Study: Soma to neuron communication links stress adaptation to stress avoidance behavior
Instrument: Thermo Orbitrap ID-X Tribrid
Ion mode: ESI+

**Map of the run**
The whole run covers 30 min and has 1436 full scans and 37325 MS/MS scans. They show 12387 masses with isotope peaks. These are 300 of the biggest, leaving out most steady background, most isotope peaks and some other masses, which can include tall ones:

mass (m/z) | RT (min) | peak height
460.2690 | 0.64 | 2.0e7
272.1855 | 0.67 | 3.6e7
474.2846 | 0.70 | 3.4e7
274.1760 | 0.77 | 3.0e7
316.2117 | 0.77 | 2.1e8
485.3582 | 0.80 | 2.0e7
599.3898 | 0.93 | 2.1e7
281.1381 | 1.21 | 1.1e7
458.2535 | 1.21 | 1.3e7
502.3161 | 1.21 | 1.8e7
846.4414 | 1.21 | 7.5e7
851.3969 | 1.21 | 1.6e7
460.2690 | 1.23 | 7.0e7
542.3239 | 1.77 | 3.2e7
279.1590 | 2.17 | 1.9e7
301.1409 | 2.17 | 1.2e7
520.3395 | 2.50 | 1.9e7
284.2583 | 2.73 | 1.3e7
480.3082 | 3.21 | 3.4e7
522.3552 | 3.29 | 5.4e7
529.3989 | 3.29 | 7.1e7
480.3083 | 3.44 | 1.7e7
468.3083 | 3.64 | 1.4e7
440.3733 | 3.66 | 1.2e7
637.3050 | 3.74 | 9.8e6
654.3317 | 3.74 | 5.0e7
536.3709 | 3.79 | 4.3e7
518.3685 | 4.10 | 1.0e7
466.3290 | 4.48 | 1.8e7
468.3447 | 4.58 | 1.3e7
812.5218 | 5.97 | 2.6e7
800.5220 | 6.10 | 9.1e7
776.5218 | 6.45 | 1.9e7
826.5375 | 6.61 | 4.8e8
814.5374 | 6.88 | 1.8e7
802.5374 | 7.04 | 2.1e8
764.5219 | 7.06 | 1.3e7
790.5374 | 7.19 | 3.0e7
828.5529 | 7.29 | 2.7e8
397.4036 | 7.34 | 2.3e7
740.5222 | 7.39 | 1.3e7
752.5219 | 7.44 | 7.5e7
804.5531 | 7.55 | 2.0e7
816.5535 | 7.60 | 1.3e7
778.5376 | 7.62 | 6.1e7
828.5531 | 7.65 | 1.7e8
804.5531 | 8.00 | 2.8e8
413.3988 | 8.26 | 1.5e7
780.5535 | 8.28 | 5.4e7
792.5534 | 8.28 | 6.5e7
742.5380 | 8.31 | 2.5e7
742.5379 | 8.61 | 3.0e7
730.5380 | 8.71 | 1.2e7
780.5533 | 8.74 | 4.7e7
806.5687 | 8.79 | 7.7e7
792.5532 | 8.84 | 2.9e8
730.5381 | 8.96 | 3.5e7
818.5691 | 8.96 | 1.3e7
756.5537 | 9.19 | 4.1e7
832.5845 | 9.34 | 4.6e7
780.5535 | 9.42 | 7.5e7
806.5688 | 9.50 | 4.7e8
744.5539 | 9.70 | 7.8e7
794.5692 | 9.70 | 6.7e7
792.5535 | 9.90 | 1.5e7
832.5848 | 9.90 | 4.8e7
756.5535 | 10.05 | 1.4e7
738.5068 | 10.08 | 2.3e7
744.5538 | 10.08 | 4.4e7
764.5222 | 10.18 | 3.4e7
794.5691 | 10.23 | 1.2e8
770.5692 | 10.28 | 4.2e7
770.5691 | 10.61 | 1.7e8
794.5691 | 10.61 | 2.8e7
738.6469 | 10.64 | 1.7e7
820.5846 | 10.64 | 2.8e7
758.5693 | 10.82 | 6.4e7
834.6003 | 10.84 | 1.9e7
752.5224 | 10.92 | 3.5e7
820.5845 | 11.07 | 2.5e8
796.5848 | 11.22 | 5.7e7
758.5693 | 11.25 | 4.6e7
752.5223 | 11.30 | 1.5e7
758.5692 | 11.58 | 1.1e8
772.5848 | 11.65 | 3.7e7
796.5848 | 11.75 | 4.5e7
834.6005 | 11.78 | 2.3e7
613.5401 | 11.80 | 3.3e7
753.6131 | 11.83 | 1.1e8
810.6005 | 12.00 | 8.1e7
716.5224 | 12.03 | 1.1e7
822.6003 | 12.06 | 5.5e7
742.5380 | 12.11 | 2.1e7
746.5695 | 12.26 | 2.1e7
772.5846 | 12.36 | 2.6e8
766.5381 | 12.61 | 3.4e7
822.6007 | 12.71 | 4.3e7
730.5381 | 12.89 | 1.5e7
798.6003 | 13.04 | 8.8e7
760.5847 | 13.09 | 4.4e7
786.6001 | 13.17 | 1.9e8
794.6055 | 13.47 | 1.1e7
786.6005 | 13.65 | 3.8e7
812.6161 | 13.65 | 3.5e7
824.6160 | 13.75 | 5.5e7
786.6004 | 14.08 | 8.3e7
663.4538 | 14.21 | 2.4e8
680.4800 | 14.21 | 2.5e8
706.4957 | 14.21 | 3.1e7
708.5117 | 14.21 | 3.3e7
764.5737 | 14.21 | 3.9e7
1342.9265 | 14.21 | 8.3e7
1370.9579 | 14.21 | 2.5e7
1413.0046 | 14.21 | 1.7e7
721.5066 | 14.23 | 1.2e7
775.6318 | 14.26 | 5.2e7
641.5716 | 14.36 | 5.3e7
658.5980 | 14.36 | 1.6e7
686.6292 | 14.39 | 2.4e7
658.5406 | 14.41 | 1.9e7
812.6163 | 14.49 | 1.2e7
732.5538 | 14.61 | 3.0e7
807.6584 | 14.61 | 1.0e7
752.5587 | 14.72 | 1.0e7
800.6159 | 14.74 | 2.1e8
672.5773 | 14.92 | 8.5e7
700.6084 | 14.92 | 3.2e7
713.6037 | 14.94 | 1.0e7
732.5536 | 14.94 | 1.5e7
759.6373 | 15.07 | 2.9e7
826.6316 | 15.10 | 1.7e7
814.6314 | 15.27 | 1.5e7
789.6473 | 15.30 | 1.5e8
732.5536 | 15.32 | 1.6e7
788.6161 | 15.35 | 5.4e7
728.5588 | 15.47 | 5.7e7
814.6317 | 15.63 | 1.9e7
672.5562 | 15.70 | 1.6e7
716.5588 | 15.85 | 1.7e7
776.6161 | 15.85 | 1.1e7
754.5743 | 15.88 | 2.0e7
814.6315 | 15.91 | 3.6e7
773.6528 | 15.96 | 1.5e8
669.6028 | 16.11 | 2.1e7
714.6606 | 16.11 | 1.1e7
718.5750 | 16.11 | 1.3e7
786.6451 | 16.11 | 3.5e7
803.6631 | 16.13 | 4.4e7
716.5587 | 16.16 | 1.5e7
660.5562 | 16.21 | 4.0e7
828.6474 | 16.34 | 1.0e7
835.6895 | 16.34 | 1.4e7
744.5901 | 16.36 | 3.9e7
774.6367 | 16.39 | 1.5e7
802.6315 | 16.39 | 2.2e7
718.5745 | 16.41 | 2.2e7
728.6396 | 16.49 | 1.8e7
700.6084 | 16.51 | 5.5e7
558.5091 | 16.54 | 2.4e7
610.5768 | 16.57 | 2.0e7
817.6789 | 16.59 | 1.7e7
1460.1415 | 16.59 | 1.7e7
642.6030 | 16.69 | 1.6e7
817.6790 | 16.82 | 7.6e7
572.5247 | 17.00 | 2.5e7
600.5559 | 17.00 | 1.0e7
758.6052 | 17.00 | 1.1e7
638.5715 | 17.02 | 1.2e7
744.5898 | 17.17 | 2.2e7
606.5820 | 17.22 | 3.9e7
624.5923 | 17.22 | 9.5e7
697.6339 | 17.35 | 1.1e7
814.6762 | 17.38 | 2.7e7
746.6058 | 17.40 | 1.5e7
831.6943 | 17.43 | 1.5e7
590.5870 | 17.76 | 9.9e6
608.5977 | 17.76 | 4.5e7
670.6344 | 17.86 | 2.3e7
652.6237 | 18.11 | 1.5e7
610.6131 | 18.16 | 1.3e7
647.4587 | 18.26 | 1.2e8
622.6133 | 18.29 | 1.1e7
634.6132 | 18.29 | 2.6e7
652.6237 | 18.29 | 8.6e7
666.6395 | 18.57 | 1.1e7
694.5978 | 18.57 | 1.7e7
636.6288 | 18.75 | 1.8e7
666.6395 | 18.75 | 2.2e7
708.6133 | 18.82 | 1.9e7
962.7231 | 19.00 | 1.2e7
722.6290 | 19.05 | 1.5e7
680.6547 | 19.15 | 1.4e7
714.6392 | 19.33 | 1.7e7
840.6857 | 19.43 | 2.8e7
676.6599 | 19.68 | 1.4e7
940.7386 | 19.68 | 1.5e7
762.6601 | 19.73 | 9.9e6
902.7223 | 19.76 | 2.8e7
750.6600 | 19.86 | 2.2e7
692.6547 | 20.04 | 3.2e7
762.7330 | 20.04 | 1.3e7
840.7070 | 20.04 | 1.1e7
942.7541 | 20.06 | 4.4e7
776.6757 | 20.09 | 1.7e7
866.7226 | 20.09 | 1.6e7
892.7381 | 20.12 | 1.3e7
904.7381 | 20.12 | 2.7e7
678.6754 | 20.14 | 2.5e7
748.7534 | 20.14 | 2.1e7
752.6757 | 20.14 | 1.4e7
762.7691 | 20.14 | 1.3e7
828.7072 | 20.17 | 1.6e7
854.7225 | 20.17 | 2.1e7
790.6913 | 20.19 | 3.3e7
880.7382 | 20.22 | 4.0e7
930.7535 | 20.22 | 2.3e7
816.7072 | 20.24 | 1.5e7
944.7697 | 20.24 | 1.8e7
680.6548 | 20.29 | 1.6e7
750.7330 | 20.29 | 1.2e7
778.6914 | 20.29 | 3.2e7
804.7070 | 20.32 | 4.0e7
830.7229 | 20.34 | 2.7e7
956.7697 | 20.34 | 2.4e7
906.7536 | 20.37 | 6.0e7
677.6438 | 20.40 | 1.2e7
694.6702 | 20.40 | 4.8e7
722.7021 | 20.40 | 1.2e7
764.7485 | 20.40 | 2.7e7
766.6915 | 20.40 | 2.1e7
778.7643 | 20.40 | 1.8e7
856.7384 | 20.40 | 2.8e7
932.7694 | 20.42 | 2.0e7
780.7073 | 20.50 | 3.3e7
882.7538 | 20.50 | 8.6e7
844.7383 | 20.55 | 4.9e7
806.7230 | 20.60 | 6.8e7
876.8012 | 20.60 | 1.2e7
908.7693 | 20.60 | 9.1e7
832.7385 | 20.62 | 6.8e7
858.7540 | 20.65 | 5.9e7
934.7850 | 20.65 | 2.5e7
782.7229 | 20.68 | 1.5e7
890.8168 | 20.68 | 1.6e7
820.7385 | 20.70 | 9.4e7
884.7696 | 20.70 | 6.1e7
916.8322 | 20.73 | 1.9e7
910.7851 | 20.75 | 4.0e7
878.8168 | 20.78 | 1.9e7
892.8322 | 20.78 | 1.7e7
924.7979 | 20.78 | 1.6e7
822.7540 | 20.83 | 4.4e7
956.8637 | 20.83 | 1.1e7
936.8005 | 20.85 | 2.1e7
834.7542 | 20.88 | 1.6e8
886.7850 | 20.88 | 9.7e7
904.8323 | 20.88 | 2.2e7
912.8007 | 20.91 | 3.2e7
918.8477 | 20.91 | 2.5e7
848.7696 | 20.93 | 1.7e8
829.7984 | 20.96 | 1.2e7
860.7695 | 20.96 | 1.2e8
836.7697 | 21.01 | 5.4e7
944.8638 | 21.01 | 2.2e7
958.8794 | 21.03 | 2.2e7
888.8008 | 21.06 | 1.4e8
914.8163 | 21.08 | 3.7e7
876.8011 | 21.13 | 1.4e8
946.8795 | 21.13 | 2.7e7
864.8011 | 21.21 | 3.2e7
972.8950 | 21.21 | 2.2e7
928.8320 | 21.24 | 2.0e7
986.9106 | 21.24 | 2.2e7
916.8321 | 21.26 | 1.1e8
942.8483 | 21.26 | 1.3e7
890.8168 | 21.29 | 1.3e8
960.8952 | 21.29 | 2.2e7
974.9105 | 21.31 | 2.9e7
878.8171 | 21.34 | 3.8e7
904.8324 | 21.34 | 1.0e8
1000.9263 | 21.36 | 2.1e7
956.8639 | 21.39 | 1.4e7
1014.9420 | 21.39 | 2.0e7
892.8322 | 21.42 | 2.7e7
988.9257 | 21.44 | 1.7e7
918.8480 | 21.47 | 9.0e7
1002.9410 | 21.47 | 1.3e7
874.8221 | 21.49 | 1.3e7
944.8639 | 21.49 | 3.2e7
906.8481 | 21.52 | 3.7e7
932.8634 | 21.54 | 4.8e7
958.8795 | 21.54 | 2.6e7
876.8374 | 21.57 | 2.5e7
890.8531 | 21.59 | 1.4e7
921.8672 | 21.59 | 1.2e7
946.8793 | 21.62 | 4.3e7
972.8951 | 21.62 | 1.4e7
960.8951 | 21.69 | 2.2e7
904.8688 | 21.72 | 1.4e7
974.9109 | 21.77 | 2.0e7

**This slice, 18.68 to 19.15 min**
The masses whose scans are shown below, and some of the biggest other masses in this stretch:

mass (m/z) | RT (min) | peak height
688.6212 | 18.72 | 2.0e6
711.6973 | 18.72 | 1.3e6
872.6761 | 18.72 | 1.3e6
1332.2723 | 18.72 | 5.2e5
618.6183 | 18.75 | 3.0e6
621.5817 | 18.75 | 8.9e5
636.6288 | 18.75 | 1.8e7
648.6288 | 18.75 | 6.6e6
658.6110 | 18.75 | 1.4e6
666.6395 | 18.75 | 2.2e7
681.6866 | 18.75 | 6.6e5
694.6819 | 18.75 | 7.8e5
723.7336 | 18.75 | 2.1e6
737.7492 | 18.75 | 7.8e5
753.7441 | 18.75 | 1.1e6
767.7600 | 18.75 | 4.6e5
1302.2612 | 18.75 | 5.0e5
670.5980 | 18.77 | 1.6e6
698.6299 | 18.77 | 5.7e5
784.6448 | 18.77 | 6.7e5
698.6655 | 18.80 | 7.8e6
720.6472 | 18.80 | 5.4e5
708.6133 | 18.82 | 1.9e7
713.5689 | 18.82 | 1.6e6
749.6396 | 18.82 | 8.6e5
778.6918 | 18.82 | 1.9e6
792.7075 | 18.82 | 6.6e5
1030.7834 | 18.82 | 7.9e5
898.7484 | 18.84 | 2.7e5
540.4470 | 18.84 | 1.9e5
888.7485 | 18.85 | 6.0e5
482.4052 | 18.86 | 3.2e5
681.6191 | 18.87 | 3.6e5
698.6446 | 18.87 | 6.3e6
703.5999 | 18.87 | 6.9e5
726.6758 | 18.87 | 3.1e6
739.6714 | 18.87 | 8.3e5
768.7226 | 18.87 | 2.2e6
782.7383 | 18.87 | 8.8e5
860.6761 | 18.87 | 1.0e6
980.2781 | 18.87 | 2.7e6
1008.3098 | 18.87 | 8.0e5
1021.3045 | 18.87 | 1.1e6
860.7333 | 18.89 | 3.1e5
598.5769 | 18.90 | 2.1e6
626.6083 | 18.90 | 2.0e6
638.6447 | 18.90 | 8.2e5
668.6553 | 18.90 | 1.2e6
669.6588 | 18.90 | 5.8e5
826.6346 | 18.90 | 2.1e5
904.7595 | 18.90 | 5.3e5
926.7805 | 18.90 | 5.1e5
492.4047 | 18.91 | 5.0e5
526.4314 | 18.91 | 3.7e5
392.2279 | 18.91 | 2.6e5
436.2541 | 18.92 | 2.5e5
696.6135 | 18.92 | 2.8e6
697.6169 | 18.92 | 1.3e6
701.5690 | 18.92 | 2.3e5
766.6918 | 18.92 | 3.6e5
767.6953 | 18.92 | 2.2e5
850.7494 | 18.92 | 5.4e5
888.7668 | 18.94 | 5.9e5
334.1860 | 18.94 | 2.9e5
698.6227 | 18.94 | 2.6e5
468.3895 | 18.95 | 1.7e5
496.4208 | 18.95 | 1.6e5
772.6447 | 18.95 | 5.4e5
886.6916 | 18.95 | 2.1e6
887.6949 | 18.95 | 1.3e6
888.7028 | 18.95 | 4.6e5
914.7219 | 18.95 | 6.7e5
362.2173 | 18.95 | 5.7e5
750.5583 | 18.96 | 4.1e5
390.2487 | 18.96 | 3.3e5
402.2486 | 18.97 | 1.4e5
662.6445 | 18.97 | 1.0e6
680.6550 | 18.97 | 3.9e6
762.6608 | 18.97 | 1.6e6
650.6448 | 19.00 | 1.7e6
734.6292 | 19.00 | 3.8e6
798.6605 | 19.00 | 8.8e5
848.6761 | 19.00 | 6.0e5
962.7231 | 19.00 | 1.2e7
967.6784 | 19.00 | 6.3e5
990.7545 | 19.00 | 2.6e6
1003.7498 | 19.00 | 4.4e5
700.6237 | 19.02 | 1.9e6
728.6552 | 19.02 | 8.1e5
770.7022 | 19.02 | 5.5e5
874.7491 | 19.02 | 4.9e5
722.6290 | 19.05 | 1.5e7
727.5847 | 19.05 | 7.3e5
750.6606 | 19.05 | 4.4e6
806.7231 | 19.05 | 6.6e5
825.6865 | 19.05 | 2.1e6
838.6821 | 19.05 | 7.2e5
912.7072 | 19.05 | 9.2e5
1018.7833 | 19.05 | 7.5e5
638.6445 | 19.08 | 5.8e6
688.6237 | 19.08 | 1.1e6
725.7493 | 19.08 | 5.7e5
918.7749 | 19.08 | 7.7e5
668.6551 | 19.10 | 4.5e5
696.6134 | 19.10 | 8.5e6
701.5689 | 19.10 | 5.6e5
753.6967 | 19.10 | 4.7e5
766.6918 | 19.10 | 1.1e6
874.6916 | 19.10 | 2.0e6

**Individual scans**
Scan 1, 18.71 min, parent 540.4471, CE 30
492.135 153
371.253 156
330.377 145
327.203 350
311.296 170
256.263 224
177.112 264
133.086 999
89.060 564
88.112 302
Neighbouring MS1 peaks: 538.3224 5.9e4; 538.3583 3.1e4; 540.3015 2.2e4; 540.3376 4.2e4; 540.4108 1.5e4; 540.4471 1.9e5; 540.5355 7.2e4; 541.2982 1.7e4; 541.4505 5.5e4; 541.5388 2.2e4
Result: Tentative composition C28H62NO8+. Confidence 0.69. Likely class: Organooxygen compounds.
Assigned peaks: 256.263 = C16H34NO+

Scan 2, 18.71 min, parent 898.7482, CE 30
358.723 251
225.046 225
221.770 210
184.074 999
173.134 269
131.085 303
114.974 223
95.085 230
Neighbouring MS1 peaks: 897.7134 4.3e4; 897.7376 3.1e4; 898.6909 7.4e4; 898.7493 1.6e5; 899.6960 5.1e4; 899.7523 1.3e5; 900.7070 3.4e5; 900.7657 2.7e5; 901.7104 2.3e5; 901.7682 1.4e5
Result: Fragments with one fitting formula: 131.085 C10H11+, 95.085 C7H11+. Formula: undetermined. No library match.

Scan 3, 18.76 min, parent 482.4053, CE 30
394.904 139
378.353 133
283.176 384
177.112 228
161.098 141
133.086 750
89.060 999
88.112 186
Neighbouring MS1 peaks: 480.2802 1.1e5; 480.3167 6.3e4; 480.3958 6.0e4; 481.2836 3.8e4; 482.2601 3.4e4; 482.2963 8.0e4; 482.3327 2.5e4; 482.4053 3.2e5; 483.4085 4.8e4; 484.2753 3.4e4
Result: C25H56NO7+; most likely C25H52O7 as [M+NH4]+. No structure assigned. Confidence 0.92. Likely class: Organooxygen compounds.
Structure candidates for C25H52O7 [M+NH4]+, most likely first: 0.28 CCCCCCCCCCCCCOCCOCCOCCOCCOCCOCCO | 0.06 CCCCCCCCCCCC(C)OCCOCCOCCOCCOCCOCCO (in silico) | 0.66 none of these

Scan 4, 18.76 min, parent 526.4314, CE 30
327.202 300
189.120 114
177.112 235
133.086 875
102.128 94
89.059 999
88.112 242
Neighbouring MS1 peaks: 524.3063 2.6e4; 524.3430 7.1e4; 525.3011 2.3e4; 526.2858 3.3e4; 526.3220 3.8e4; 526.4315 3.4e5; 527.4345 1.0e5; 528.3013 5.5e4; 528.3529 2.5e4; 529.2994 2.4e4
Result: Composition C27H60NO8+; not identified further. Confidence 0.99. Likely class: Organooxygen compounds.

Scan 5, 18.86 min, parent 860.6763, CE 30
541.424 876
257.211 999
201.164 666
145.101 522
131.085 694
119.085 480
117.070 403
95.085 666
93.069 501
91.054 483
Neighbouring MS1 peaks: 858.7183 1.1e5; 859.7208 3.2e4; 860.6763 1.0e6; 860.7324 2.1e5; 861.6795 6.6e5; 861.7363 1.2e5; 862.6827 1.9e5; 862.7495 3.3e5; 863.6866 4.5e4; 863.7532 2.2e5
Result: C55H90NO6+; most likely C55H86O6 as [M+NH4]+. No structure assigned. Confidence 0.99. Likely class: Glycerolipids.
Assigned peaks: 91.054 = C7H7+ | 93.069 = C7H9+ | 95.085 = C7H11+ | 117.070 = C9H9+ | 119.085 = C9H11+ | 131.085 = C10H11+ | 145.101 = C11H13+ | 201.164 = C15H21+ | 257.211 = C15H29O3+ | 541.424 = C35H57O4+

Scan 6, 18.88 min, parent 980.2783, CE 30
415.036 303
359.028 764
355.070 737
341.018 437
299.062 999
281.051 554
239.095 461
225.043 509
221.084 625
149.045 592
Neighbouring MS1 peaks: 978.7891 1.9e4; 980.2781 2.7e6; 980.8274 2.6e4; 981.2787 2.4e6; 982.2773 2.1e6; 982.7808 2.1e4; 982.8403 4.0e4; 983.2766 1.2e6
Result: Fragments with one fitting formula: 149.045 C5H9O5+. Formula: undetermined. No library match.

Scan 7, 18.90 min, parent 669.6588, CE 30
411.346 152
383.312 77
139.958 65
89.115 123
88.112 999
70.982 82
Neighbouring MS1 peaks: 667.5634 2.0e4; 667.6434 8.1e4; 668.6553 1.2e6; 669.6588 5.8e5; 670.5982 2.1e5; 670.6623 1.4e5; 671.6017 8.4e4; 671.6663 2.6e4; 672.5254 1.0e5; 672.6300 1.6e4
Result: Tentative composition C42H86NO4+. The selected precursor is its M+1 isotope peak. Confidence 0.70.

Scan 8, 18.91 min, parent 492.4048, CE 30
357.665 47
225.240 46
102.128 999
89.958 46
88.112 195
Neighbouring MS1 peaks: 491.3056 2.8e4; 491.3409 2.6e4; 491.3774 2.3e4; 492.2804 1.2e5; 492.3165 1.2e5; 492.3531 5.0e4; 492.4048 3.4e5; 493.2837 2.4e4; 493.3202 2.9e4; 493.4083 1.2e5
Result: Tentative composition C30H54NO4+. Confidence 0.71.
Assigned peaks: 88.112 = C5H14N+ | 102.128 = C6H16N+

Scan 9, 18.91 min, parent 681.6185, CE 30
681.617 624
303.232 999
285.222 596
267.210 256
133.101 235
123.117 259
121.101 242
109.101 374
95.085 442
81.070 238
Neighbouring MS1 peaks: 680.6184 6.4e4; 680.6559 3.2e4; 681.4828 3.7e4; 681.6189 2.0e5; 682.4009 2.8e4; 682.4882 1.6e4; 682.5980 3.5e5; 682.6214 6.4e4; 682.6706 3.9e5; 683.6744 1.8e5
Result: Fragments with one fitting formula: 133.101 C10H13+, 123.117 C9H15+, 121.101 C9H13+, 109.101 C8H13+, 95.085 C7H11+, 81.070 C6H9+. Formula: undetermined. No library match.

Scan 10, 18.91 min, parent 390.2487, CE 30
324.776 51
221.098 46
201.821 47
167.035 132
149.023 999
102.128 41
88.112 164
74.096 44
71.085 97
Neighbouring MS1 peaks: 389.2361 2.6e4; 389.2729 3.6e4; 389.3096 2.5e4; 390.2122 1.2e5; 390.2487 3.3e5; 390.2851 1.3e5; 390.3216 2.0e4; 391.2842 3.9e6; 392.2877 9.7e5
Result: Tentative composition C19H36NO7+. This ion alone may not settle the call. Confidence 0.67.
Assigned peaks: 71.085 = C5H11+ | 74.096 = C4H12N+ | 88.112 = C5H14N+ | 102.128 = C6H16N+ | 149.023 = C8H5O3+

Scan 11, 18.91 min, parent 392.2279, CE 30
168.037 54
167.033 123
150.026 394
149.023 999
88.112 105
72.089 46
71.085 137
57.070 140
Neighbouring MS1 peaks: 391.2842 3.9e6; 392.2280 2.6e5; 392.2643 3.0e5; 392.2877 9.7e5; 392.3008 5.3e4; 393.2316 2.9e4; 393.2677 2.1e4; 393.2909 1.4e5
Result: Tentative composition C18H34NO8+. This spectrum alone may not be enough to confirm it. Confidence 0.65. The spectrum may be mixed.
Assigned peaks: 57.070 = C4H9+ | 71.085 = C5H11+ | 149.023 = C8H5O3+ | 167.033 = C8H7O4+

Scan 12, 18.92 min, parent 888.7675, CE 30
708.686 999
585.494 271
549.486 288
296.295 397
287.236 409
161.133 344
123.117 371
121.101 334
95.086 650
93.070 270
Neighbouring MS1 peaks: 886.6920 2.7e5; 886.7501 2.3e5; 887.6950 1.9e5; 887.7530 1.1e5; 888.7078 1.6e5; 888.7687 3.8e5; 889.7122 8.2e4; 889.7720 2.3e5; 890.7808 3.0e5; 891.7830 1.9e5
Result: Fragments with one fitting formula: 123.117 C9H15+, 121.101 C9H13+, 95.086 C7H11+. Formula: undetermined. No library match.

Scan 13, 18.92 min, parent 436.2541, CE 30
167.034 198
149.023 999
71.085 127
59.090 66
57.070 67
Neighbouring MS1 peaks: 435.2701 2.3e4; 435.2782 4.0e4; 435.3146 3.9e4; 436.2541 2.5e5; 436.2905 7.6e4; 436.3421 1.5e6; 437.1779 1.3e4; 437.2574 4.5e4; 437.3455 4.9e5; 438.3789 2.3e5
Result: Fragments with one fitting formula: 71.085 C5H11+, 57.070 C4H9+. Formula: undetermined. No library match. The spectrum may be mixed.

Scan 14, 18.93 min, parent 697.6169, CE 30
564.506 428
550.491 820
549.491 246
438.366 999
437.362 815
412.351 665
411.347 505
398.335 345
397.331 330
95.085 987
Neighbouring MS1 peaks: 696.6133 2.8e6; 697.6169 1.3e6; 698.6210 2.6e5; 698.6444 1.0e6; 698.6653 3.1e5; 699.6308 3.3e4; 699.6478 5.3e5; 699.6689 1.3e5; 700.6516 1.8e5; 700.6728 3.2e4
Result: Tentative composition C42H82NO6+. The selected precursor is its M+1 isotope peak. Confidence 0.85.

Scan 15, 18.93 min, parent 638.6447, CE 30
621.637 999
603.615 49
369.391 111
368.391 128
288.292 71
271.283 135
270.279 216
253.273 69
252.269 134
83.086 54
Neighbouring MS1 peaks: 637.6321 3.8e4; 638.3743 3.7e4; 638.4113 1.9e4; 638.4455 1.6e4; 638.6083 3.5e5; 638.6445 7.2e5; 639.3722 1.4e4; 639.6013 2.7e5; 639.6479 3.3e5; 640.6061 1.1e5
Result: Composition C41H84NO3+; not identified further.

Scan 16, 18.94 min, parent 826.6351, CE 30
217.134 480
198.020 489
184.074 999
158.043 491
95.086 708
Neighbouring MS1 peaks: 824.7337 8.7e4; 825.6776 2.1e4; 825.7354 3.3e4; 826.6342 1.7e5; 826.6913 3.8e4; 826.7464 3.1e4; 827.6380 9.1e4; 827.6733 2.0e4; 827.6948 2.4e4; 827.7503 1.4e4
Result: The ion is best explained as C47H89NO8P+.
Assigned peaks: 95.086 = C7H11+ | 184.074 = C5H15NO4P+

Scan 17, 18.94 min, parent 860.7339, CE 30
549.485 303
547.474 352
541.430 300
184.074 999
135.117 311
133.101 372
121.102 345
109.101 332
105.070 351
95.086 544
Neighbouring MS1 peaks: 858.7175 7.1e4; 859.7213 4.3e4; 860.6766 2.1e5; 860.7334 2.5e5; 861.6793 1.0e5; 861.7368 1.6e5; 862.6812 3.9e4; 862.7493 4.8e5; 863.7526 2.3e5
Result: Fragments with one fitting formula: 135.117 C10H15+, 133.101 C10H13+, 109.101 C8H13+, 105.070 C8H9+, 95.086 C7H11+. Formula: undetermined. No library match.

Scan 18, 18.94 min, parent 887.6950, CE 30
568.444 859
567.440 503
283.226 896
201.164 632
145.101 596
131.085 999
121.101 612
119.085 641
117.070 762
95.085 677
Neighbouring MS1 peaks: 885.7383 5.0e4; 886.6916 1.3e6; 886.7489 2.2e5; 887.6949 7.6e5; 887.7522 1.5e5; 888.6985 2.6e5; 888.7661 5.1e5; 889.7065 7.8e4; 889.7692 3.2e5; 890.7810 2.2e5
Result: Tentative composition C57H92NO6+.

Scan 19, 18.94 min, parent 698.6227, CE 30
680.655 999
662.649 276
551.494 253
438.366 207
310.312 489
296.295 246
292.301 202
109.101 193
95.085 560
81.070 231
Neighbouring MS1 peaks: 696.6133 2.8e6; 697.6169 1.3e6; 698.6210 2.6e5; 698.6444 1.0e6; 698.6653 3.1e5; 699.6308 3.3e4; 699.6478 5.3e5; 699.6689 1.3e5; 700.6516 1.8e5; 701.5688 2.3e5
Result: Fragments with one fitting formula: 109.101 C8H13+, 95.085 C7H11+, 81.070 C6H9+. Formula: undetermined. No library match. The spectrum may be mixed.

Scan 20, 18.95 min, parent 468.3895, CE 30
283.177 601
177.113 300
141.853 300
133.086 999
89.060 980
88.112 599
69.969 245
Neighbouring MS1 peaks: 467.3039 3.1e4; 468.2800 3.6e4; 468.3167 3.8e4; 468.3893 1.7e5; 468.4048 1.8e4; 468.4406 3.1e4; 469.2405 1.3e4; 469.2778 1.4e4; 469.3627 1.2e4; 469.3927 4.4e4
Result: Tentative composition C24H54NO7+. Confidence 0.77. Likely class: Organooxygen compounds.

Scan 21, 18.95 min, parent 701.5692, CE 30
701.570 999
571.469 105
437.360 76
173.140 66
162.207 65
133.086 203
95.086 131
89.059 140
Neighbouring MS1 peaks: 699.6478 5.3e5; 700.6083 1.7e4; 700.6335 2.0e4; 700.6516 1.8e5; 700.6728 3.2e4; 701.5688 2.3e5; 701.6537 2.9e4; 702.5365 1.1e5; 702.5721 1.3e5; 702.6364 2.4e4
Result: Tentative composition C42H78NaO6+.
Assigned peaks: 95.086 = C7H11+ | 437.360 = C25H50NaO4+ | 571.469 = C35H64NaO4+ | 701.570 = precursor

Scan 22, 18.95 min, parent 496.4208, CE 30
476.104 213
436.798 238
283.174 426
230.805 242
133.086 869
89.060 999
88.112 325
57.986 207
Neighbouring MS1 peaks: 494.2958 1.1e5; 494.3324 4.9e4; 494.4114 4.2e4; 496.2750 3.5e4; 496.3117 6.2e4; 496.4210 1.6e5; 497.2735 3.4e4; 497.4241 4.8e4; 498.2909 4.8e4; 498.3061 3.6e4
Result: Tentative composition C26H58NO7+. Confidence 0.68.
Assigned peaks: 283.174 = C12H27O7+

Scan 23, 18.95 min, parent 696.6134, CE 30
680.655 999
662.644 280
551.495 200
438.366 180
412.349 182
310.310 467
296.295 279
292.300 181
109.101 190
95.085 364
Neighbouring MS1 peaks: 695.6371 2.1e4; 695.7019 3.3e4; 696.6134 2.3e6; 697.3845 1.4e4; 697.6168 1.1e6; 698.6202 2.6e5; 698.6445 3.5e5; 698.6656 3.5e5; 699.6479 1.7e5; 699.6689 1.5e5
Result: Tentative composition C42H82NO6+. This scan alone may not settle the call. Confidence 0.85.
Assigned peaks: 95.085 = C7H11+ | 109.101 = C8H13+ | 292.300 = C20H38N+ | 296.295 = C19H38NO+ | 310.310 = C20H40NO+

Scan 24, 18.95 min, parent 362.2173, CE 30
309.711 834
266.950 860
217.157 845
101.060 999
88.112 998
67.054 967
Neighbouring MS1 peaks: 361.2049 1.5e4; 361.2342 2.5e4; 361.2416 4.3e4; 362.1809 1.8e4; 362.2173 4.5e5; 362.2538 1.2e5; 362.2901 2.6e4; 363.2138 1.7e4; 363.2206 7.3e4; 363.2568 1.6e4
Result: Tentative composition C17H32NO7+. This scan alone may not settle the call. Confidence 0.79.
Assigned peaks: 67.054 = C5H7+ | 88.112 = C5H14N+ | 101.060 = C5H9O2+

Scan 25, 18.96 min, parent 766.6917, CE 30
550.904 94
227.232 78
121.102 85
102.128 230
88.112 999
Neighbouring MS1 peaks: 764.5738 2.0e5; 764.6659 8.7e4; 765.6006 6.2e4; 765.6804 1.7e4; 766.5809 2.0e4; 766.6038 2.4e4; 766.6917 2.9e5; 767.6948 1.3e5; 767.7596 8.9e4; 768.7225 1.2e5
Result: Tentative composition C47H92NO6+. Confidence 0.85. Likely class: Glycerolipids.
Assigned peaks: 121.102 = C9H13+

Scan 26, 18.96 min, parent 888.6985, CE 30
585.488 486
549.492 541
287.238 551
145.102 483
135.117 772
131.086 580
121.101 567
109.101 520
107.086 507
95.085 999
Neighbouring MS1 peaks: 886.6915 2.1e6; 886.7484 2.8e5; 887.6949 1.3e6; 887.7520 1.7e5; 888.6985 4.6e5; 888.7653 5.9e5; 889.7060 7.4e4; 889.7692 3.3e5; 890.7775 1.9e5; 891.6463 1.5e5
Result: Fragments with one fitting formula: 121.101 C9H13+, 109.101 C8H13+, 107.086 C8H11+, 95.085 C7H11+. Formula: undetermined. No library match. The spectrum may be mixed.

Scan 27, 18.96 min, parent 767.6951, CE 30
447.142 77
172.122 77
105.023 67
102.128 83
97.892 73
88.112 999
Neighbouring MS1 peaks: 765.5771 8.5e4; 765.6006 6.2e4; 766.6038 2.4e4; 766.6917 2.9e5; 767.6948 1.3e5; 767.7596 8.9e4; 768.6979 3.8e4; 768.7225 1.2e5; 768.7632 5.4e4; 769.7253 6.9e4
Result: Tentative composition C47H92NO6+. The selected precursor is its M+1 isotope peak. Confidence 0.85.

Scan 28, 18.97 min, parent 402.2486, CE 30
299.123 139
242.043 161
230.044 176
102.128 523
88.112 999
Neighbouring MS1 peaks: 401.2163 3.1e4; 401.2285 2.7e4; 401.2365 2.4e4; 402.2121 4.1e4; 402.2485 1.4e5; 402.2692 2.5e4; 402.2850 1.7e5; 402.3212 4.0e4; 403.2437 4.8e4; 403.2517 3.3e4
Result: Tentative composition C20H36NO7+. This scan alone may not settle the call. Confidence 0.81. The spectrum may be mixed.
Assigned peaks: 88.112 = C5H14N+ | 102.128 = C6H16N+

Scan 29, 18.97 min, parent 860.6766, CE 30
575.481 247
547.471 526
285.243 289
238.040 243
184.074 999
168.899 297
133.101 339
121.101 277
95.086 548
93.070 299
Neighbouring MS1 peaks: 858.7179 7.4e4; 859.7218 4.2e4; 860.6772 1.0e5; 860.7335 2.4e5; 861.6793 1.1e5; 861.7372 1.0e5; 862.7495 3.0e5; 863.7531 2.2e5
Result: Fragments with one fitting formula: 133.101 C10H13+, 121.101 C9H13+, 95.086 C7H11+, 93.070 C7H9+. Formula: undetermined. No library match. The spectrum may be mixed.

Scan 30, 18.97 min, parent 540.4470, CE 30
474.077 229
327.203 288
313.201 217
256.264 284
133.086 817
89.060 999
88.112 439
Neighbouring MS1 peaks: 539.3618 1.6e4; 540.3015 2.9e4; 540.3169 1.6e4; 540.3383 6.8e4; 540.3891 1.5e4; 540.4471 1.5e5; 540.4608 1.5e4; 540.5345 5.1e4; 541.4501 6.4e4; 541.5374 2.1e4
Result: Tentative composition C28H62NO8+. Confidence 0.69. Likely class: Organooxygen compounds. The spectrum may be mixed.

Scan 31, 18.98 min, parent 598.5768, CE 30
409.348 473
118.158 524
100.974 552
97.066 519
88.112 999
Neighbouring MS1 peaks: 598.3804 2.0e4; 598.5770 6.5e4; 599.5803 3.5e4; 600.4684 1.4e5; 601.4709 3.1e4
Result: Tentative composition C37H76NO4+. Much of the strong signal is not assigned to this ion.

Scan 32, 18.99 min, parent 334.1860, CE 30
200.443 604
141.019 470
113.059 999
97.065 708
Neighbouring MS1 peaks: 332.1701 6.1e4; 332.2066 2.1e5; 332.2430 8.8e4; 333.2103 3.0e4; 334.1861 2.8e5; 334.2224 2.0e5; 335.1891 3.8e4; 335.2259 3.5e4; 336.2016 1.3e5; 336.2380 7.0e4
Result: Tentative composition C15H28NO7+. Confidence 0.52.
Assigned peaks: 97.065 = C6H9O+ | 113.059 = C6H9O2+

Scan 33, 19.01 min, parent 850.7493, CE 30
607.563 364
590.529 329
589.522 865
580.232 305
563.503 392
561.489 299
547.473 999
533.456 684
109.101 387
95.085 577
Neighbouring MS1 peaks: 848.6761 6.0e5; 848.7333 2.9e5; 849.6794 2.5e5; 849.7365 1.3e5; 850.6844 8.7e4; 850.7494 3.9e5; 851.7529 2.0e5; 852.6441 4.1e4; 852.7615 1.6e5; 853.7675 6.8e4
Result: Tentative composition C52H100NO7+. This scan alone may not settle the call.

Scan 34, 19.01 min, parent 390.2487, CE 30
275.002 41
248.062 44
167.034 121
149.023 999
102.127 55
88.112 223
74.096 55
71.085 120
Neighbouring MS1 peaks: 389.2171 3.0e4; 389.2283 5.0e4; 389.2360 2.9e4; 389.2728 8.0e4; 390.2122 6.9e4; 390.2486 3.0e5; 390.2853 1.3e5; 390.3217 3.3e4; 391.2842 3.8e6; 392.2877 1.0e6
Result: Tentative composition C19H36NO7+. This ion alone may not settle the call. Confidence 0.66.
Assigned peaks: 71.085 = C5H11+ | 74.096 = C4H12N+ | 88.112 = C5H14N+ | 102.127 = C6H16N+ | 149.023 = C8H5O3+ | 167.034 = C8H7O4+

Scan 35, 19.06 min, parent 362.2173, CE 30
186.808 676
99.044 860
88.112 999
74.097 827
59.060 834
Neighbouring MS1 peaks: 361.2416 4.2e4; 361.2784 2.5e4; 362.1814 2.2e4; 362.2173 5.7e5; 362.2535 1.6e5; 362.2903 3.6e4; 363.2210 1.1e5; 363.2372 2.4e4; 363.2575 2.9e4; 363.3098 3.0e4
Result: Tentative composition C17H32NO7+. This scan alone may not settle the call. Confidence 0.82.
Assigned peaks: 74.097 = C4H12N+ | 88.112 = C5H14N+ | 99.044 = C5H7O2+

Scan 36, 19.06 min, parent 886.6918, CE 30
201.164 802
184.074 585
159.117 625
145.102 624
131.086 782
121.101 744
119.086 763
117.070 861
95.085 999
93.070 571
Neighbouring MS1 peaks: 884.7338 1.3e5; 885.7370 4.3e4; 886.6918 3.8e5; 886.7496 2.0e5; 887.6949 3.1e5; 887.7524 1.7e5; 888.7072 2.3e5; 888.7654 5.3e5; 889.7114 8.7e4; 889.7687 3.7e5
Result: Fragments with one fitting formula: 121.101 C9H13+, 119.086 C9H11+, 95.085 C7H11+, 93.070 C7H9+. Formula: undetermined. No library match.

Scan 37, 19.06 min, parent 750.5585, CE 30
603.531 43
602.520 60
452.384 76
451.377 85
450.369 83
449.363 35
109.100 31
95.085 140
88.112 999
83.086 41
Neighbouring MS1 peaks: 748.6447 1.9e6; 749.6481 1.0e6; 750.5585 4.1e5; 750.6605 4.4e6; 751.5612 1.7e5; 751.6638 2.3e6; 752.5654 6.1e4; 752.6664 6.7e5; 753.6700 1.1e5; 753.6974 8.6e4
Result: Fragments with one fitting formula: 95.085 C7H11+, 88.112 C5H14N+. Formula: undetermined. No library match. The spectrum may be mixed.

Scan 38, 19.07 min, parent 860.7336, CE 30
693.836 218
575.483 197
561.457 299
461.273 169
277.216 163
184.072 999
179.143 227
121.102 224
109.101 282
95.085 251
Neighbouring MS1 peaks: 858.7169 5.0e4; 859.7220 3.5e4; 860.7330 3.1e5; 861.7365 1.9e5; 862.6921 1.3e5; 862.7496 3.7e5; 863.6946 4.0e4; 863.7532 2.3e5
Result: Fragments with one fitting formula: 109.101 C8H13+, 95.085 C7H11+. Formula: undetermined. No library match.

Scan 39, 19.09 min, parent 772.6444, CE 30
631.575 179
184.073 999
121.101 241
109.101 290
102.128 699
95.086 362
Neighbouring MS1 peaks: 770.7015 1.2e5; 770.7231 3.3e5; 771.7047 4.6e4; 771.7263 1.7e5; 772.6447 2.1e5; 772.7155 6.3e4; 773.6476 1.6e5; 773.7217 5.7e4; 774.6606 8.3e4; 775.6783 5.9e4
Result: Fragments with one fitting formula: 121.101 C9H13+, 109.101 C8H13+, 102.128 C6H16N+, 95.086 C7H11+. Formula: undetermined. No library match.

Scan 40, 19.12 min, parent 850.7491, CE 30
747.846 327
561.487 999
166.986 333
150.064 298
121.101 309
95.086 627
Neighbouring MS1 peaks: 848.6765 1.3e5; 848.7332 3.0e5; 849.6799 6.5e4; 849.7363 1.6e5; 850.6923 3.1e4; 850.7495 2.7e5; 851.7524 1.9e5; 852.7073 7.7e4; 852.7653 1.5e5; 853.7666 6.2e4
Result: Tentative composition C52H100NO7+. This scan alone may not settle the call. Confidence 0.83.
Assigned peaks: 95.086 = C7H11+ | 121.101 = C9H13+ | 561.487 = C36H65O4+

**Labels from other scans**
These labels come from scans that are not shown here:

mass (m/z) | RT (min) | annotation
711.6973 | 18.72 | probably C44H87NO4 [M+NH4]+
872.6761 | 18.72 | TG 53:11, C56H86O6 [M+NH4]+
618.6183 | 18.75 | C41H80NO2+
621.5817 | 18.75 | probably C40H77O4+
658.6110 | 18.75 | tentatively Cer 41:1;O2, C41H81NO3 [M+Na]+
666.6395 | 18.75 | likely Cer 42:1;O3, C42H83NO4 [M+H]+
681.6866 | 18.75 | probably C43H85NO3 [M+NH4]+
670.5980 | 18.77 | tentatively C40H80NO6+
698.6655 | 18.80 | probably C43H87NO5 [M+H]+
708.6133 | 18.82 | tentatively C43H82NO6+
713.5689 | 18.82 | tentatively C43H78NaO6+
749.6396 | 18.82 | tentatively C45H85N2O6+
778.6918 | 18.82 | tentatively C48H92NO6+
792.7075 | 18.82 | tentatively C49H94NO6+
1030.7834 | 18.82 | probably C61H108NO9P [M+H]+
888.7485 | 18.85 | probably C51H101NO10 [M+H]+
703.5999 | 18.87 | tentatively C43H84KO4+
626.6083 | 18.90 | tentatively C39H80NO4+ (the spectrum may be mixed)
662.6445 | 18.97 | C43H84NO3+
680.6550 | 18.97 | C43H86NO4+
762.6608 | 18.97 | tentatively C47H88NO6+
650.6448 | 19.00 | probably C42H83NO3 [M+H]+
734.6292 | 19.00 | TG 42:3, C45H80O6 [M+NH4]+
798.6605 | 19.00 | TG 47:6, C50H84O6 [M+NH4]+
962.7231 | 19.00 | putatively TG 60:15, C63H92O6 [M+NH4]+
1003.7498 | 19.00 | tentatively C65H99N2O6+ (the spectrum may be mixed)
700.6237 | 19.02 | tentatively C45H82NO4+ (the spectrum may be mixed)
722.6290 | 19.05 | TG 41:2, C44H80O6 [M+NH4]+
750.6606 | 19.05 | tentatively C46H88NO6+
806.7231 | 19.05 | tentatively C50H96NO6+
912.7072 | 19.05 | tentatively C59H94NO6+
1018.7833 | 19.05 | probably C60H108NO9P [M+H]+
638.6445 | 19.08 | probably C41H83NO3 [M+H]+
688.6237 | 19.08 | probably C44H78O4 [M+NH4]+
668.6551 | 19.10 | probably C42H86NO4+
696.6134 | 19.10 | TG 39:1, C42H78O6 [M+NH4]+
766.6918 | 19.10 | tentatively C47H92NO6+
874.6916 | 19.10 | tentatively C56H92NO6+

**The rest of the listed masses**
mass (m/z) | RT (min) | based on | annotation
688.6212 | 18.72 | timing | probably [M+Na]+ of the molecule that gives 666.6395 (likely Cer 42:1;O3)
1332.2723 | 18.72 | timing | probably [2M+H]+ of the molecule that gives 666.6395 (likely Cer 42:1;O3)
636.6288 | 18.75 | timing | probably [M+H]+ of the molecule that gives 658.6110 (tentatively Cer 41:1;O2)
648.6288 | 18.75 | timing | probably [M+H-H2O]+ of the molecule that gives 666.6395 (likely Cer 42:1;O3)
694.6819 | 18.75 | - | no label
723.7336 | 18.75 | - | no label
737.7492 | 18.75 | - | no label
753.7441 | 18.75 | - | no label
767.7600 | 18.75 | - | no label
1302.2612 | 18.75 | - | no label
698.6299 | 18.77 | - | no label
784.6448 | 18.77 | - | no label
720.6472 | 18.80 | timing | probably [M+Na]+ of the molecule that gives 698.6655 (C43H87NO5)
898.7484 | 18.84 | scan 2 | no label
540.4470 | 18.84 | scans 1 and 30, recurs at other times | tentatively C28H62NO8+ (perhaps background, or a peak's tail)
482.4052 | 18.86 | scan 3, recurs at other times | probably C25H52O7 [M+NH4]+ (perhaps background, or a peak's tail)
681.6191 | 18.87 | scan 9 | no label
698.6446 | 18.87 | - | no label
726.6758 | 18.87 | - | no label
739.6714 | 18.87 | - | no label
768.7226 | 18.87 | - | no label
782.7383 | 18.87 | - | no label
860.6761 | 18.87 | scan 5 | probably C55H86O6 [M+NH4]+
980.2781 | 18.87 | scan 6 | no label
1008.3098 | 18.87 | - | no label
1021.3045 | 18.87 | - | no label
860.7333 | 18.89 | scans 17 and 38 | no label
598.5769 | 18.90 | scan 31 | tentatively C37H76NO4+ (the spectrum may be mixed)
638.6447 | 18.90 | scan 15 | probably C41H84NO3+
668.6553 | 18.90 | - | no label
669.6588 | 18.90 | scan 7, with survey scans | probably an isotope peak of 668.6553
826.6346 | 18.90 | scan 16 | C47H89NO8P+
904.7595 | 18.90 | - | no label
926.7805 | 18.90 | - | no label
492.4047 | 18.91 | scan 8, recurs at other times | tentatively C30H54NO4+ (perhaps background, or a peak's tail)
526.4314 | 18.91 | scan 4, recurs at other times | C27H60NO8+ (perhaps background, or a peak's tail)
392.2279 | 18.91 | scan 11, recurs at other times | tentatively C18H34NO8+ (the spectrum may be mixed) (perhaps background, or a peak's tail)
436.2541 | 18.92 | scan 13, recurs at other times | no label (perhaps background, or a peak's tail)
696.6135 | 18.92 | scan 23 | tentatively C42H82NO6+
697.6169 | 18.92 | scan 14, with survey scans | probably an isotope peak of 696.6135
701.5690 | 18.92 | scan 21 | tentatively C42H78NaO6+
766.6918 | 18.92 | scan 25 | tentatively C47H92NO6+
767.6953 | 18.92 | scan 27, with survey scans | probably an isotope peak of 766.6918
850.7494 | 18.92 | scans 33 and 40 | tentatively C52H100NO7+
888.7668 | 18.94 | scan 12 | no label
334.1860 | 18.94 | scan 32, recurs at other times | tentatively C15H28NO7+ (perhaps background, or a peak's tail)
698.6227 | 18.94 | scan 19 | no label
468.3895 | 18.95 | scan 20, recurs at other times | tentatively C24H54NO7+ (perhaps background, or a peak's tail)
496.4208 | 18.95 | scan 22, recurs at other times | tentatively C26H58NO7+ (perhaps background, or a peak's tail)
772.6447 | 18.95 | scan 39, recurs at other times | no label (perhaps background, or a peak's tail)
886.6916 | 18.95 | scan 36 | no label
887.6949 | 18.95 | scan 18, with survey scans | probably an isotope peak of 886.6916
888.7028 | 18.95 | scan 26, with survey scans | probably an isotope peak of 886.6916
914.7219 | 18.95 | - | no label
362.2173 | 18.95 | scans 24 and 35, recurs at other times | tentatively C17H32NO7+ (perhaps background, or a peak's tail)
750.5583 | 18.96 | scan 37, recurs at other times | no label (perhaps background, or a peak's tail)
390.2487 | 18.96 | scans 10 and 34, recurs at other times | tentatively C19H36NO7+ (perhaps background, or a peak's tail)
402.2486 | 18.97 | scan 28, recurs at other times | tentatively C20H36NO7+ (the spectrum may be mixed) (perhaps background, or a peak's tail)
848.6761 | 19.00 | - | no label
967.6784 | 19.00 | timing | probably [M+Na]+ of the molecule that gives 962.7231 (putatively TG 60:15)
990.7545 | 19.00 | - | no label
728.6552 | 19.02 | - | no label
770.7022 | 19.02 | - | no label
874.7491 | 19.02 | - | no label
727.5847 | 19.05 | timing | probably [M+Na]+ of the molecule that gives 722.6290 (TG 41:2)
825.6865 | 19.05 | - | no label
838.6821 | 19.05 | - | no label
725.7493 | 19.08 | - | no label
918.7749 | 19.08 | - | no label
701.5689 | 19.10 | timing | probably [M+Na]+ of the molecule that gives 696.6134 (TG 39:1)
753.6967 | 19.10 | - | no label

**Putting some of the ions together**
- At 18.75 min, 4 masses probably come from one molecule, likely Cer 42:1;O3 (C42H83NO4): 666.6395 [M+H]+, 688.6212 [M+Na]+, 648.6288 [M+H-H2O]+ and 1332.2723 [2M+H]+.
- At 18.75 min, 2 masses probably come from one molecule, tentatively Cer 41:1;O2 (C41H81NO3): 658.6110 [M+Na]+ and 636.6288 [M+H]+.
- At 18.80 min, 2 masses probably come from one molecule, C43H87NO5: 698.6655 [M+H]+ and 720.6472 [M+Na]+.
- At 19.00 min, 2 masses probably come from one molecule, putatively TG 60:15 (C63H92O6): 962.7231 [M+NH4]+ and 967.6784 [M+Na]+.
- At 19.05 min, 2 masses probably come from one molecule, TG 41:2 (C44H80O6): 722.6290 [M+NH4]+ and 727.5847 [M+Na]+.
- At 19.10 min, 2 masses probably come from one molecule, TG 39:1 (C42H78O6): 696.6134 [M+NH4]+ and 701.5689 [M+Na]+.